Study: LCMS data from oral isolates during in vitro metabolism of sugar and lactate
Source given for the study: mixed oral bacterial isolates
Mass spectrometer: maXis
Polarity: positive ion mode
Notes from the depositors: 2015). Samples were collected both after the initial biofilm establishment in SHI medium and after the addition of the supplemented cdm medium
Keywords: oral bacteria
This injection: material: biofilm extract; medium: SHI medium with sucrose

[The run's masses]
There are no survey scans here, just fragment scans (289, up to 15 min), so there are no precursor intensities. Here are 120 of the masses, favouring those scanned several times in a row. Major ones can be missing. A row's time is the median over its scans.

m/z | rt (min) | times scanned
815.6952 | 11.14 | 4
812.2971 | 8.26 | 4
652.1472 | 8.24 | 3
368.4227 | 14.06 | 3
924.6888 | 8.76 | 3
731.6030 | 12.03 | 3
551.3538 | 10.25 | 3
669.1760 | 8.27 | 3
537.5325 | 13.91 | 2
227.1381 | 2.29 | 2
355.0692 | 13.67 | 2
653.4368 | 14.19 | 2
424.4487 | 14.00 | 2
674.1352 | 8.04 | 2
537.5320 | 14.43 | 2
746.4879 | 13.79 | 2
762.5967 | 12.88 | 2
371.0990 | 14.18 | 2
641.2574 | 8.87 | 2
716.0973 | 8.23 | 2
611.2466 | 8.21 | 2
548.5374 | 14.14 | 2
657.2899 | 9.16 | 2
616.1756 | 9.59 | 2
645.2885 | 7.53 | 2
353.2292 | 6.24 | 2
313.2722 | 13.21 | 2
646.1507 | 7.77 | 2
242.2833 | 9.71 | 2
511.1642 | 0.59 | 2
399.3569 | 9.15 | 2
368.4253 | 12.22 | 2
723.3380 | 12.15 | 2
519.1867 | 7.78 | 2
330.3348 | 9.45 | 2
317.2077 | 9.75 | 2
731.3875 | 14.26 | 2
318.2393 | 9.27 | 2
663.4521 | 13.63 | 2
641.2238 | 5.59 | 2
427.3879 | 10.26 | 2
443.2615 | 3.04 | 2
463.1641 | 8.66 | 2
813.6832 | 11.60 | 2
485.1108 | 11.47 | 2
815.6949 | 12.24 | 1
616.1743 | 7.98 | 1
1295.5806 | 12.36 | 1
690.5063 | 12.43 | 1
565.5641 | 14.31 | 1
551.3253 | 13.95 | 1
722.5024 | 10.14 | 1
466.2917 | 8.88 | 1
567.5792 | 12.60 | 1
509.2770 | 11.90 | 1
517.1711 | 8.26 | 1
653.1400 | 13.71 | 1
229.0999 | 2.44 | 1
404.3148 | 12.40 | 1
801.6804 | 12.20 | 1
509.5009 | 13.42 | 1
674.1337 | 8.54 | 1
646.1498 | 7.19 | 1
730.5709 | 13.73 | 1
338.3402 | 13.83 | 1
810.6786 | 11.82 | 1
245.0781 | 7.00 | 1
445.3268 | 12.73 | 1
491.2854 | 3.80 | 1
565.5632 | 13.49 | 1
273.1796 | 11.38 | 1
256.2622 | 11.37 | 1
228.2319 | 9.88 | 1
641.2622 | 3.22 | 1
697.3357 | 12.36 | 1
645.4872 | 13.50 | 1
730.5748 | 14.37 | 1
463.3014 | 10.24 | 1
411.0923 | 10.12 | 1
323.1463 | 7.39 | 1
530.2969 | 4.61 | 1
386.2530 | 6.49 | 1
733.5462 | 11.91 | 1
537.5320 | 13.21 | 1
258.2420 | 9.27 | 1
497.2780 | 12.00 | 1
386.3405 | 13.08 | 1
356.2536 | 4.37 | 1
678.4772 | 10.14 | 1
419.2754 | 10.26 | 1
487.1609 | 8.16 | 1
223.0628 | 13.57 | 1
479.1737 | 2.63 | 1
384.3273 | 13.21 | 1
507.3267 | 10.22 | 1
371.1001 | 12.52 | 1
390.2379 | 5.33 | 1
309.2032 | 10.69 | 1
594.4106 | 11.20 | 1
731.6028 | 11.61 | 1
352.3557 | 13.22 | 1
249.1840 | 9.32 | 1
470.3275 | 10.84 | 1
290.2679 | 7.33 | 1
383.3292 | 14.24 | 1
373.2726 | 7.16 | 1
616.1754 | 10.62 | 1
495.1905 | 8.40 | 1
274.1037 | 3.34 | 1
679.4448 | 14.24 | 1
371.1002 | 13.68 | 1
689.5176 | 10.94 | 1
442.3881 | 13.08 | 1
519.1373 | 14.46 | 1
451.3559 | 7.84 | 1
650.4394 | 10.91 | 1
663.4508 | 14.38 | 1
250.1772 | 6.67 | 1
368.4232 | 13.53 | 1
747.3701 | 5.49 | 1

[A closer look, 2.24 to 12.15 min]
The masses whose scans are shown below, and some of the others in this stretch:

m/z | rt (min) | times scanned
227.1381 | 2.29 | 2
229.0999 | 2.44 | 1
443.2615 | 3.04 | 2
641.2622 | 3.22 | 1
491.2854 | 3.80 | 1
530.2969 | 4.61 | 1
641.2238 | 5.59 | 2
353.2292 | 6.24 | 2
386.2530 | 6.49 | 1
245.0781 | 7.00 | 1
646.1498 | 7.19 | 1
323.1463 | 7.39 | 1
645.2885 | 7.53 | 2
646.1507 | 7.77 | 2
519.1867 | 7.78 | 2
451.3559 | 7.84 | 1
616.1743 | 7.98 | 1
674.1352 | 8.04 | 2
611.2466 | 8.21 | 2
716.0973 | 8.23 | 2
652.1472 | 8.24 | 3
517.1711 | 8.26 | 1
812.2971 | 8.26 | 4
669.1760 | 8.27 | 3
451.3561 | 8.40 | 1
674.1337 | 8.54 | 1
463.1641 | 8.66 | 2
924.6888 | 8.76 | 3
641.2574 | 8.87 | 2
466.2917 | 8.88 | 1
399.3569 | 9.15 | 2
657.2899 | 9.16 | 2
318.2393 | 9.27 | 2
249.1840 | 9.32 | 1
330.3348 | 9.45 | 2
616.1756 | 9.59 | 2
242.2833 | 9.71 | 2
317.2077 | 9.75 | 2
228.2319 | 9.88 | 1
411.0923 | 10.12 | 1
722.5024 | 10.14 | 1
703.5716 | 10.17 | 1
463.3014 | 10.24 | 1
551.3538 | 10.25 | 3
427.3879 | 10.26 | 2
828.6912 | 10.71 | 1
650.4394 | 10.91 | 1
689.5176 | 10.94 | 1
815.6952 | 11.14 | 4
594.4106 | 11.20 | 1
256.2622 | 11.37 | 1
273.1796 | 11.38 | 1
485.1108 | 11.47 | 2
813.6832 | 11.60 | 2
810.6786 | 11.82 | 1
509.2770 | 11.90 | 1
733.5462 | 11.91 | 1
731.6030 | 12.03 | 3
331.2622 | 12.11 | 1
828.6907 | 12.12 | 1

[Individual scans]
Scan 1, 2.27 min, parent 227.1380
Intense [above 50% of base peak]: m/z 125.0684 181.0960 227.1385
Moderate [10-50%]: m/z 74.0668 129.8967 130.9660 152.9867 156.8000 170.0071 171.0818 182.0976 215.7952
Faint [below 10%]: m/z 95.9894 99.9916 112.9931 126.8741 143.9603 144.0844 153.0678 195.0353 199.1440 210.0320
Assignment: The ion is C11H19N2O3+. A better scan would help confirm this.

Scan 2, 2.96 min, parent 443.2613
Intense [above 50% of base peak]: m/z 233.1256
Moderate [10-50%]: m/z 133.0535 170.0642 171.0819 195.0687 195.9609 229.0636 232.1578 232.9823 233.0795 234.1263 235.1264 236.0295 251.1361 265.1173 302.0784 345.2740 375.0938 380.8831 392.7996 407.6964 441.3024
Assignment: Best ion formula, uncertain: C22H36N4NaO4+. A better scan would help confirm this. Confidence 0.80.
Peak assignments:
171.0819 C12H11O+

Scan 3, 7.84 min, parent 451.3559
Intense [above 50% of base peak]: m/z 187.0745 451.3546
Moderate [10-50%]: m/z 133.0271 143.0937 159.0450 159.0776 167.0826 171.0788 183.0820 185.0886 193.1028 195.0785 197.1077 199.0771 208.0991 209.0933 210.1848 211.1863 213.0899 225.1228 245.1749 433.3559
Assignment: Tentative formulas, best first: C26H47N2O4+, score 0.37. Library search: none.

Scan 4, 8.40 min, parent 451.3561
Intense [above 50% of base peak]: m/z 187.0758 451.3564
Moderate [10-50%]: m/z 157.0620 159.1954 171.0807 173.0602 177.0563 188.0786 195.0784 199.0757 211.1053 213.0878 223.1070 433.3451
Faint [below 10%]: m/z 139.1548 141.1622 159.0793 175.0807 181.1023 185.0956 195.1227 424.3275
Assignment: Precursor loses H2O to 433.3451. Low-mass fragments fit 141.1622 C10H21+. No formula scored well. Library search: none.

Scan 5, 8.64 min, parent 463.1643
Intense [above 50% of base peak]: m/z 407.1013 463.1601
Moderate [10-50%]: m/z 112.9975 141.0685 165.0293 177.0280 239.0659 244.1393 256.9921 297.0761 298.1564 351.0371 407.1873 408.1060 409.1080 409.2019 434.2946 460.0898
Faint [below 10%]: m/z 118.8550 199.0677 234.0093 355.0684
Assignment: Precursor loses C4H8 to 407.1013. Tentative formulas, best first: C22H28N2O7P+, score 0.08. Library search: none.

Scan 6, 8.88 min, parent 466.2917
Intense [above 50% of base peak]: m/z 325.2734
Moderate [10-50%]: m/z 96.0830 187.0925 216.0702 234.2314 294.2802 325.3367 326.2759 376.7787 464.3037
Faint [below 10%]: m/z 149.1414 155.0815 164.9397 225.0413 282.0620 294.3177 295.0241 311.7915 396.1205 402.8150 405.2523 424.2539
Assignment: Likely formula C22H44NO7P ([M+H]+, ion C22H45NO7P+). Confidence 0.75. Class: Glycerophospholipids.
Peak assignments:
325.2734 C20H37O3+
294.3177 C20H40N+
294.2802 C19H36NO+
155.0815 C5H16O3P+

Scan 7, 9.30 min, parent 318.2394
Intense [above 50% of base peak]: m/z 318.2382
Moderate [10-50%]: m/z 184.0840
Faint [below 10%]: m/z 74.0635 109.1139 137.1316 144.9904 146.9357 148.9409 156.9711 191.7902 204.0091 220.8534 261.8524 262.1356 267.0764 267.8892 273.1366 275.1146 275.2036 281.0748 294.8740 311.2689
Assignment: Best ion formula, uncertain: C18H33NNaO2+. Another ion of the same compound would help confirm this.

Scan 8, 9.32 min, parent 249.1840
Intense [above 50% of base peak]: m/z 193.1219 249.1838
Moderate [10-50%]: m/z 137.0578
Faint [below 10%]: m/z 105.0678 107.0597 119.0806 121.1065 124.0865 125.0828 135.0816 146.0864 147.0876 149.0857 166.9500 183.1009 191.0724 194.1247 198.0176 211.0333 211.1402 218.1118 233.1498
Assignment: Precursor loses C4H8 to 193.1219. Tentative formulas, best first: C16H25O2+, score 0.20. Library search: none.

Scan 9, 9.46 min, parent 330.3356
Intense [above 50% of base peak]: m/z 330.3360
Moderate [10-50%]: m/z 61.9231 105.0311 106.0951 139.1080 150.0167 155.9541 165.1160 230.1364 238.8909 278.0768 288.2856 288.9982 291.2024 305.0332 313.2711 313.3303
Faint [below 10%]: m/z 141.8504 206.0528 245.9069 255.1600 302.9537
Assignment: Best ion formula, uncertain: C20H44NO2+. A better scan would help confirm this. Much of the strong signal is not assigned to this ion.

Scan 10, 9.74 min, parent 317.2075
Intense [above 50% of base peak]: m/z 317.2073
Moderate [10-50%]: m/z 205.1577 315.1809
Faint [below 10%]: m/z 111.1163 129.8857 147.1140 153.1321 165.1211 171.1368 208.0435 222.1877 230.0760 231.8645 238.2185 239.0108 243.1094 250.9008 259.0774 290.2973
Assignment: Best ion formula, uncertain: C18H30NaO3+. Another ion of the same compound would help confirm this.

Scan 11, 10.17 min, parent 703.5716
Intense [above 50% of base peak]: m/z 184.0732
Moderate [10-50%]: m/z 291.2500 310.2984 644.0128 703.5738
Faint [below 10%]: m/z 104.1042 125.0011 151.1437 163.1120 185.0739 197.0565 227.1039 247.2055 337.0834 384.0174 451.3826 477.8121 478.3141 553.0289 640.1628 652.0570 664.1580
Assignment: Tentatively the lipid SM 34:1;O2 (C39H79N2O6P, [M+H]+). Confidence 0.55.
Peak assignments:
703.5738 C39H80N2O6P+ (precursor)
247.2055 C17H27O+
163.1120 C11H15O+
125.0011 C2H6O4P+

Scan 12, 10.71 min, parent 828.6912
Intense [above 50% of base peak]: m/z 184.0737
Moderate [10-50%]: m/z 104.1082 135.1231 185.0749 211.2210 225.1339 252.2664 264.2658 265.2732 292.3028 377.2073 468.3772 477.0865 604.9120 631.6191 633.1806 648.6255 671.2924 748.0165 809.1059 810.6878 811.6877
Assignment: ether phosphatidylcholine; PC O-40:2; C48H94NO7P; [M+H]+.
Peak assignments:
468.3772 C24H55NO5P+
264.2658 C18H34N+
252.2664 C17H34N+
104.1082 C5H14NO+

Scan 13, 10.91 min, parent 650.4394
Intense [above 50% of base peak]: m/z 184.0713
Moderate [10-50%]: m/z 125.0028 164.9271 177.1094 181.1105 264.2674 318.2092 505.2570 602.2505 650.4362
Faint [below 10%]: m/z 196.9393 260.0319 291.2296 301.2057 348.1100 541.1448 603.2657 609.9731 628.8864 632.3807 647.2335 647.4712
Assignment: Tentatively the lipid PC 25:1;O (C33H64NO9P, [M+H]+). Confidence 0.58.
Peak assignments:
650.4362 C33H65NO9P+ (precursor)
291.2296 C19H31O2+
264.2674 C18H34N+
184.0713 C5H15NO4P+

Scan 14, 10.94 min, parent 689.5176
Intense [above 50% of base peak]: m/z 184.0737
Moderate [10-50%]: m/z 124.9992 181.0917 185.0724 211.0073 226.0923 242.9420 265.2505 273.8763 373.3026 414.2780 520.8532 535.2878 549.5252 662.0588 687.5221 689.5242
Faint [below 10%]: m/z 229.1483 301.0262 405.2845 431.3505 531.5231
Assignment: Tentative formulas, best first: C37H73N2O7S+, score 0.10. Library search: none.

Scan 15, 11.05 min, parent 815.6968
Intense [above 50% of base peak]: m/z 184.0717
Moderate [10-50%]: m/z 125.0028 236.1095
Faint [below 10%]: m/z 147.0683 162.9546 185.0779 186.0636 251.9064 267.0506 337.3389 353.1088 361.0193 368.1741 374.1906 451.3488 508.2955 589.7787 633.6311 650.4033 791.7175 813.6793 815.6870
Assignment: Probably SM 42:1;O2, C47H95N2O6P, as [M+H]+. Confidence 0.75.
Peak assignments:
451.3488 C24H52O5P+
184.0717 C5H15NO4P+

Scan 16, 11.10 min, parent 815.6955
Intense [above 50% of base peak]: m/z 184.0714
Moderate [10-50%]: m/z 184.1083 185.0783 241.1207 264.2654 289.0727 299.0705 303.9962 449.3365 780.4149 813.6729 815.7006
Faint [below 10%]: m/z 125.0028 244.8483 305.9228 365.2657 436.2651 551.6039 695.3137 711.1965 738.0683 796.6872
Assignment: Tentatively the lipid SM 42:1;O2 (C47H95N2O6P, [M+H]+). A better scan would help confirm this. Confidence 0.69.
Peak assignments:
815.7006 C47H96N2O6P+ (precursor)
449.3365 C24H50O5P+
264.2654 C18H34N+
184.1083 C6H19NO3P+
184.0714 C5H15NO4P+

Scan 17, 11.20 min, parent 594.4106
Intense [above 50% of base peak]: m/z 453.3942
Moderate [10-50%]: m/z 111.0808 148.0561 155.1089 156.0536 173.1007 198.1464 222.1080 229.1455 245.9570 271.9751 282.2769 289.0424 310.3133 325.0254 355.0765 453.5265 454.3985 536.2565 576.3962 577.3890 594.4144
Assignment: Best ion formula, uncertain: C30H61NO8P+. Confidence 0.58.
Peak assignments:
594.4144 C30H61NO8P+ (precursor)
577.3890 C30H58O8P+
576.3962 C30H59NO7P+
453.3942 C28H53O4+
310.3133 C20H40NO+
282.2769 C18H36NO+
198.1464 C11H20NO2+
111.0808 C7H11O+

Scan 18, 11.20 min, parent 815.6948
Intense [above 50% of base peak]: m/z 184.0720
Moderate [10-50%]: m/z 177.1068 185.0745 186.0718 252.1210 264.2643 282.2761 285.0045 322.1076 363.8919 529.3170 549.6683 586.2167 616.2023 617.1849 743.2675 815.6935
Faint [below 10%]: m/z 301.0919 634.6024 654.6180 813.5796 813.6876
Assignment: Best ion formula, uncertain: C47H96N2O6P+. A better scan would help confirm this.

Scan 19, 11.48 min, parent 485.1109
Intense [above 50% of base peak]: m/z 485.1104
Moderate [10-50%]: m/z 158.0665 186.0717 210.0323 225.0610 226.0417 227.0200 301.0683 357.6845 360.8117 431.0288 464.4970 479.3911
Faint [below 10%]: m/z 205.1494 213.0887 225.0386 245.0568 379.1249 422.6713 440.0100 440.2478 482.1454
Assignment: Best ion formula, uncertain: C23H21F3N2NaO3S+. Another ion of the same compound would help confirm this. Confidence 0.74.

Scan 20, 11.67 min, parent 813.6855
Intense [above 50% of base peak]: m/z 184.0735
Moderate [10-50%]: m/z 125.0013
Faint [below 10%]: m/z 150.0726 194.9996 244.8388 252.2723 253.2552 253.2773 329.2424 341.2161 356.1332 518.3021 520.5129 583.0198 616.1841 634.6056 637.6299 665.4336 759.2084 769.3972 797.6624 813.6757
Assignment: Fragments are those of a sphingomyelin. Mass fits SM 42:2;O2, C47H93N2O6P, as [M+H]+. Sum composition; the individual chains are not resolved.
Peak assignments:
813.6757 C47H94N2O6P+ (precursor)
125.0013 C2H6O4P+

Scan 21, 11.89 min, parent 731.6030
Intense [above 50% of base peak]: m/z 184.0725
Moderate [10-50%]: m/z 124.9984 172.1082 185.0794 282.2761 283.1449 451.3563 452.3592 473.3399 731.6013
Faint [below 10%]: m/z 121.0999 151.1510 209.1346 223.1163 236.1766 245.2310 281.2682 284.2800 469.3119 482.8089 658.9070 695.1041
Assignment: Best ion formula, uncertain: C41H84N2O6P+. A better scan would help confirm this. Confidence 0.78.
Peak assignments:
731.6013 C41H84N2O6P+ (precursor)
473.3399 C26H50O5P+
451.3563 C24H52O5P+
282.2761 C18H36NO+
184.0725 C5H15NO4P+
121.0999 C9H13+

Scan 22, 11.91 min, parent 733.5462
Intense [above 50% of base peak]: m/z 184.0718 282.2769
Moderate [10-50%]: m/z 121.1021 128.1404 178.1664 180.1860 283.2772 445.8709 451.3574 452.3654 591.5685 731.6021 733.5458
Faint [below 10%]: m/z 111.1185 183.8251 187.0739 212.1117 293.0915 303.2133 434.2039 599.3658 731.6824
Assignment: Low-mass fragments fit 121.1021 C9H13+, 111.1185 C8H15+. No formula scored well. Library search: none.

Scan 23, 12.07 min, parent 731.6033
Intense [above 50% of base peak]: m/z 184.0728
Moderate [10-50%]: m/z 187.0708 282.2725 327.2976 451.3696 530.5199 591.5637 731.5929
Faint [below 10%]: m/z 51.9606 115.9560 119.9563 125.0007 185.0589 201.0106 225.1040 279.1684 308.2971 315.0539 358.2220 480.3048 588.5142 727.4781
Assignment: Best ion formula, uncertain: C41H84N2O6P+. Confidence 0.55.
Peak assignments:
327.2976 C19H39N2O2+
308.2971 C20H38NO+
184.0728 C5H15NO4P+
125.0007 C2H6O4P+

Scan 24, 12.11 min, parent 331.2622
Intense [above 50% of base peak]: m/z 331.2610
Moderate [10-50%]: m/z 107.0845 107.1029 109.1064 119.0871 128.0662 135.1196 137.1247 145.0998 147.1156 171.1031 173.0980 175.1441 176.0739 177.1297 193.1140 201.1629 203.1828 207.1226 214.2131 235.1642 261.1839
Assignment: Best ion formula, uncertain: C22H35O2+. Much of the strong signal is not assigned to this ion.

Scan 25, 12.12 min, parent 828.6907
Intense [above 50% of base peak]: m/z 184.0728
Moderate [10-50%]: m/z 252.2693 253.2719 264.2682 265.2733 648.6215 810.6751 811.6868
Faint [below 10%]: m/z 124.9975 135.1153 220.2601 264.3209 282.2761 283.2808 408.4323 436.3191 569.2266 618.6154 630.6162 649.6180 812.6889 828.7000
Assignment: [M+H]+ of PC O-40:2, C48H94NO7P (rule-based lipid annotation). Only the total of carbons and double bonds is known.
Peak assignments:
810.6751 C48H93NO6P+
649.6180 C42H81O4+
282.2761 C18H36NO+
264.2682 C18H34N+
252.2693 C17H34N+
184.0728 C5H15NO4P+
135.1153 C10H15+

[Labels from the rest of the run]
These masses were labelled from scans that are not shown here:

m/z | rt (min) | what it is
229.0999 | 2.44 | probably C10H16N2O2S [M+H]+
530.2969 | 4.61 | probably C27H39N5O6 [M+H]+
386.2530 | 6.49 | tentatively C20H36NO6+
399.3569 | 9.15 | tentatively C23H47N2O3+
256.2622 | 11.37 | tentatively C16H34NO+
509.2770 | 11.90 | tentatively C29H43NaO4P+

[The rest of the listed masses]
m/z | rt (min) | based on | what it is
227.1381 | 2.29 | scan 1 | probably C11H19N2O3+
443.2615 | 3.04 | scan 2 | tentatively C22H36N4NaO4+
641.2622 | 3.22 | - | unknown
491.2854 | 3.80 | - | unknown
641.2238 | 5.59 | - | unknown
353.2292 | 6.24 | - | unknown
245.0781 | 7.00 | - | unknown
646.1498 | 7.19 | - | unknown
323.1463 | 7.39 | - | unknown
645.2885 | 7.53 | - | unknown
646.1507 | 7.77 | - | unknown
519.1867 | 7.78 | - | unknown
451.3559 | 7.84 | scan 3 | unknown
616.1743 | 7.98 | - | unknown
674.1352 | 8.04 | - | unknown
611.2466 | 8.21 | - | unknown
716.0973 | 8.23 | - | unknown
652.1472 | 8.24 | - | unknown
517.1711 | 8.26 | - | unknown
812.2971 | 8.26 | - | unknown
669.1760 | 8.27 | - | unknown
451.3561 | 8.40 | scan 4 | unknown
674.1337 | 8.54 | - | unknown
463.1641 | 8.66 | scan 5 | unknown
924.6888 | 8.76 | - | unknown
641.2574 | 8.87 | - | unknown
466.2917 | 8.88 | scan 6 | probably C22H44NO7P [M+H]+
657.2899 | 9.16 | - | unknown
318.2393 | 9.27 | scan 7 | tentatively C18H33NNaO2+
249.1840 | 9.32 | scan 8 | unknown
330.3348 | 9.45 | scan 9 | tentatively C20H44NO2+ (the spectrum may be mixed)
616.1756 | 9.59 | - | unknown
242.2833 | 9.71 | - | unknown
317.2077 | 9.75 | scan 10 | tentatively C18H30NaO3+
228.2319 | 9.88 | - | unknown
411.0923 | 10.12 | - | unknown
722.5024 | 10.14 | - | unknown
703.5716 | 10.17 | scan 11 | tentatively SM 34:1;O2, C39H79N2O6P [M+H]+
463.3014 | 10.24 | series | probably a PEG-type polymer or detergent, one of a series with steps of C2H4O
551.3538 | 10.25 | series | probably a PEG-type polymer or detergent, one of a series with steps of C2H4O
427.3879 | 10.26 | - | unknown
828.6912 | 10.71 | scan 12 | PC O-40:2, C48H94NO7P [M+H]+
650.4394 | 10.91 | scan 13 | tentatively PC 25:1;O, C33H64NO9P [M+H]+
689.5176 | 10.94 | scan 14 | unknown
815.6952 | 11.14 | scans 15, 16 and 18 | likely SM 42:1;O2, C47H95N2O6P [M+H]+
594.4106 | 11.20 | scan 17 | tentatively C30H61NO8P+
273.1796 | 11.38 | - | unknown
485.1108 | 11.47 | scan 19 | tentatively C23H21F3N2NaO3S+
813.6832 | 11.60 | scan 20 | SM 42:2;O2, C47H93N2O6P [M+H]+
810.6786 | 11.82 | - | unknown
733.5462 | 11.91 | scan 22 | unknown
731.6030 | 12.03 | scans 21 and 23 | tentatively C41H84N2O6P+
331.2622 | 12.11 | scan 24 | tentatively C22H35O2+ (the spectrum may be mixed)
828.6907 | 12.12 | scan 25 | PC O-40:2, C48H94NO7P [M+H]+